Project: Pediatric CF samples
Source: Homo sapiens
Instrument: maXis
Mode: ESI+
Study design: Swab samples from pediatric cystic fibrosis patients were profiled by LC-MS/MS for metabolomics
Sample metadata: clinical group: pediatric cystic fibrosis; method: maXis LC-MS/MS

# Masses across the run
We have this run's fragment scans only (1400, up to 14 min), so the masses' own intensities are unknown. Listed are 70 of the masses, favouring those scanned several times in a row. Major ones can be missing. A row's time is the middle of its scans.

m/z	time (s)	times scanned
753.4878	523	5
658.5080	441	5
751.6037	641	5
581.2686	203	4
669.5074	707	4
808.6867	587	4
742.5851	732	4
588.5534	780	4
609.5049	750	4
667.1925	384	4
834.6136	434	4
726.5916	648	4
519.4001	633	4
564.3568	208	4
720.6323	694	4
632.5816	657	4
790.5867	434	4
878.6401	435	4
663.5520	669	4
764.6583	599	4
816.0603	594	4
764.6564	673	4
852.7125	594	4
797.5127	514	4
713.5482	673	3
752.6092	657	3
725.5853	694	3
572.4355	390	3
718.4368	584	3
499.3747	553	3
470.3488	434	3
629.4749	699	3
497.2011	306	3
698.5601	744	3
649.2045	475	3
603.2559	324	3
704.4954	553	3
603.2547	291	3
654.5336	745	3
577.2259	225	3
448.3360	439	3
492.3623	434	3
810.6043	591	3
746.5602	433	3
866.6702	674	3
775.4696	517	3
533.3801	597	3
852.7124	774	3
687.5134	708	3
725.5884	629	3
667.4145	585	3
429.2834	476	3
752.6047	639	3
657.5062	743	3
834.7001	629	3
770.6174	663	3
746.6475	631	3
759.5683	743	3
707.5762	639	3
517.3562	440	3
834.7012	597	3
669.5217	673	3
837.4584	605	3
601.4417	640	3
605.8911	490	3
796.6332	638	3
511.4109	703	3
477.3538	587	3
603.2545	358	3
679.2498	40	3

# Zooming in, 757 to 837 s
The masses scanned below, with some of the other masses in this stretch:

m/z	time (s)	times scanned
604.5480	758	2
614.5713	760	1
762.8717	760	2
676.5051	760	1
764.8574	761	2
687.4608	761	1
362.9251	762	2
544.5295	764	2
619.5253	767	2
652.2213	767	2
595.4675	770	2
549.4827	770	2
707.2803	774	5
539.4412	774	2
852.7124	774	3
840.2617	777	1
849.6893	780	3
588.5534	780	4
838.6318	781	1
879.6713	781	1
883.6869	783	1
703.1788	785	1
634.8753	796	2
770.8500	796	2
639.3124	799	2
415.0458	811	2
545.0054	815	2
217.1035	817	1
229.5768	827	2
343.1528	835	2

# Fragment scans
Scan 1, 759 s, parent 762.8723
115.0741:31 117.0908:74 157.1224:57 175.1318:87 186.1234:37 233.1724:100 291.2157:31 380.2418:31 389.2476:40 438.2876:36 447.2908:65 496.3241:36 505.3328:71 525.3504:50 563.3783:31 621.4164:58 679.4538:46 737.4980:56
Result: Small ions: 157.1224 C9H17O2+, 117.0908 C6H13O2+. Formula: undetermined. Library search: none.

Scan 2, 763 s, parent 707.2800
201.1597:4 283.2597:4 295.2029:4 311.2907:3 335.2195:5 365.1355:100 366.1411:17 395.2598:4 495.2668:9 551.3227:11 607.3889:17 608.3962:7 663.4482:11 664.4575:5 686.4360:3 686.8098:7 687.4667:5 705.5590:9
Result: Best ion formula, uncertain: C40H44NaO10+. Confidence 0.57.
Peak formulas, by exact mass: 295.2029 C19H28NaO+

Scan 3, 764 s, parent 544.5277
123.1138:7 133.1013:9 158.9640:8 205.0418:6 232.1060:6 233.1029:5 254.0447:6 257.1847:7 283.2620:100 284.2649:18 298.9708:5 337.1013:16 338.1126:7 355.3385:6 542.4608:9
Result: Likely formula C33H66O4 ([M+NH4]+, ion C33H70NO4+). Confidence 0.74.
Peak formulas, by exact mass: 133.1013 C10H13+; 283.2620 C18H35O2+

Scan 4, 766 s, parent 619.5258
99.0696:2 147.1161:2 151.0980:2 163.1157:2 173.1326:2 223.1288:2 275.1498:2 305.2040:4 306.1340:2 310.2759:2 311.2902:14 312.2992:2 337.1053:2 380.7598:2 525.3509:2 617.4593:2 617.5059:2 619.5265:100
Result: Best ion formula, uncertain: C39H71O5+. This scan alone may not settle the call.

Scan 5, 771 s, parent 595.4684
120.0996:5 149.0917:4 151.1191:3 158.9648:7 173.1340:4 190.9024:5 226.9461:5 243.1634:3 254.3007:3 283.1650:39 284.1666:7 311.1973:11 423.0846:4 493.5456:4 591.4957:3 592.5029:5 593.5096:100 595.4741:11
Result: Best ion formula, uncertain: C39H63O4+. This scan alone may not settle the call. Some main peaks are unassigned, so the spectrum may be mixed.

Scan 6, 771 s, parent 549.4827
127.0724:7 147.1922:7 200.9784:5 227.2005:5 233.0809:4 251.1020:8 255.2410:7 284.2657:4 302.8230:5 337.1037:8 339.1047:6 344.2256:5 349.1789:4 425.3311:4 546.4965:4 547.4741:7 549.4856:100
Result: Best ion formula, uncertain: C33H66NaO4+. Another ion of the same compound would help confirm this.

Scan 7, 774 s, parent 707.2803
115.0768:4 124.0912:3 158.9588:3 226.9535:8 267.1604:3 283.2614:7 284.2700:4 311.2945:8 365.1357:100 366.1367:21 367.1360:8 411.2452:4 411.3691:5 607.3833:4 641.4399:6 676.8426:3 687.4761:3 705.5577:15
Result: Best ion formula, uncertain: C40H44NaO10+. Confidence 0.57.

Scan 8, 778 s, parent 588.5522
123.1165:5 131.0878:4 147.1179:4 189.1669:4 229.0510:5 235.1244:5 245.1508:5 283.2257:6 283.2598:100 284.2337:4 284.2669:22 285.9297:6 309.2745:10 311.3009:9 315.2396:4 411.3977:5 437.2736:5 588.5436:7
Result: Best ion formula, uncertain: C35H74NO5+. This scan alone may not settle the call. Some main peaks are unassigned, so the spectrum may be mixed.

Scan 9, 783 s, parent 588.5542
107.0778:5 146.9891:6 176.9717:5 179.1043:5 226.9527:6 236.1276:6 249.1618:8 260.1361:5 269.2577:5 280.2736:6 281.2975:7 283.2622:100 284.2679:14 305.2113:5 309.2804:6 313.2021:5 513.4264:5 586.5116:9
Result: Likely formula C35H70O5 ([M+NH4]+, ion C35H74NO5+). This scan alone may not settle the call. Confidence 0.83.
Structure candidates for C35H70O5 [M+NH4]+, most likely first: 2-[2-(2-tridecoxyethoxy)ethoxy]ethyl hexadecanoate, CCCCCCCCCCCCCCCC(=O)OCCOCCOCCOCCCCCCCCCCCCC, p=0.42; none of these, p=0.58
Peak formulas, by exact mass: 283.2622 C18H35O2+

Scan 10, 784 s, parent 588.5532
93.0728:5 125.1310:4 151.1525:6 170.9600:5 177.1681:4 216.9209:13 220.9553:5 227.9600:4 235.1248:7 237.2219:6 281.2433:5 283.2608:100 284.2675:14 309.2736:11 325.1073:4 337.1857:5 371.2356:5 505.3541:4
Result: Likely formula C35H70O5 ([M+NH4]+, ion C35H74NO5+). This scan alone may not settle the call. Confidence 0.83.
Structure candidates for C35H70O5 [M+NH4]+, most likely first: 2-[2-(2-tridecoxyethoxy)ethoxy]ethyl hexadecanoate, CCCCCCCCCCCCCCCC(=O)OCCOCCOCCOCCCCCCCCCCCCC, p=0.42; none of these, p=0.58
Peak formulas, by exact mass: 283.2608 C18H35O2+

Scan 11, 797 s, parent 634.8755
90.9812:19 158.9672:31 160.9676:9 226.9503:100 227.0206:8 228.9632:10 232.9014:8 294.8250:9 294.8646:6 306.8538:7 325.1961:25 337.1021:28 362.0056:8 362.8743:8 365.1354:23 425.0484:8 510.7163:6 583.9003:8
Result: Likely salt cluster ion. Confidence 0.65.

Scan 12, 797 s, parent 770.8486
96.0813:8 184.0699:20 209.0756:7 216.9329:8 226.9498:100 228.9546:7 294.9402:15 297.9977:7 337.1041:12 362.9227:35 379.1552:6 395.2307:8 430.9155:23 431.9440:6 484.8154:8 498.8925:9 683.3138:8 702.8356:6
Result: Likely salt cluster ion. This scan alone may not settle the call. Confidence 0.88.

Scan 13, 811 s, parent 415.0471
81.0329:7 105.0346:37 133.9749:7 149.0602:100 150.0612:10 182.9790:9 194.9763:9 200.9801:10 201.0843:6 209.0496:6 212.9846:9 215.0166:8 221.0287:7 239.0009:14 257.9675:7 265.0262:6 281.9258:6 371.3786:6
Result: [M+H]+ of C15H15ClN4O6S, probably CCOC(=O)c1ccccc1S(=O)(=O)NC(=O)Nc1nc(Cl)cc(OC)n1. Confidence 0.83.
Structure candidates for C15H15ClN4O6S [M+H]+, most likely first: CCOC(=O)c1ccccc1S(=O)(=O)NC(=O)Nc1nc(Cl)cc(OC)n1, p=0.83; none of these, p=0.17
Peak formulas, by exact mass: 81.0329 C5H5O+; 149.0602 C9H9O2+ (piece *c1ccccc1C(=O)OCC); 182.9790 C3H4ClN2O5+; 194.9763 C8H4ClN2S+; 200.9801 C5H2ClN4O3+

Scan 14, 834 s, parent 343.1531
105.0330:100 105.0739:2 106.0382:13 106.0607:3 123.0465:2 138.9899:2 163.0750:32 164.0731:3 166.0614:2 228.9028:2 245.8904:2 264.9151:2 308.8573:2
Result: Likely formula C20H22O5 ([M+H]+, ion C20H23O5+). This scan alone may not settle the call. Confidence 0.88.
Structure candidates for C20H22O5 [M+H]+, most likely first: Di(propylene glycol) dibenzoate, CC(COCC(C)OC(=O)c1ccccc1)OC(=O)c1ccccc1, p=0.39; 2-(2-benzoyloxypropoxy)propyl benzoate, CC(COC(=O)c1ccccc1)OCC(C)OC(=O)c1ccccc1, p=0.08; none of these, p=0.53
Peak formulas, by exact mass: 105.0330 C7H5O+; 163.0750 C10H11O2+

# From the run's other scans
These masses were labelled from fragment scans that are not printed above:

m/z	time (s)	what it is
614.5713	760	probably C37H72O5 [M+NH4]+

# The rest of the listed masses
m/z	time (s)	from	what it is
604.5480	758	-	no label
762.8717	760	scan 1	no label
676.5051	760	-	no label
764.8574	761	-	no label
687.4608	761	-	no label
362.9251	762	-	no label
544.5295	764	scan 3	probably C33H66O4 [M+NH4]+
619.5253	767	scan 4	tentatively C39H71O5+
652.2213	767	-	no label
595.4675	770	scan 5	tentatively C39H63O4+ (the spectrum may be mixed)
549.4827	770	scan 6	tentatively C33H66NaO4+
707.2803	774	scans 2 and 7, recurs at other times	tentatively C40H44NaO10+ (perhaps background, or a peak's tail)
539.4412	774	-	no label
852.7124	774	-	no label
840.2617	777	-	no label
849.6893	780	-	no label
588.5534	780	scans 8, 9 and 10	probably C35H70O5 [M+NH4]+
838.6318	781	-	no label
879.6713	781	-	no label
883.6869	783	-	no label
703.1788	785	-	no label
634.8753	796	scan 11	probably a salt cluster ion
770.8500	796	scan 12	probably a salt cluster ion
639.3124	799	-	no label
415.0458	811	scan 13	likely CCOC(=O)c1ccccc1S(=O)(=O)NC(=O)Nc1nc(Cl)cc(OC)n1, C15H15ClN4O6S [M+H]+
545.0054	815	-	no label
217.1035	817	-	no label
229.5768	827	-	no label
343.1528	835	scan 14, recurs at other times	probably C20H22O5 [M+H]+ (perhaps background, or a peak's tail)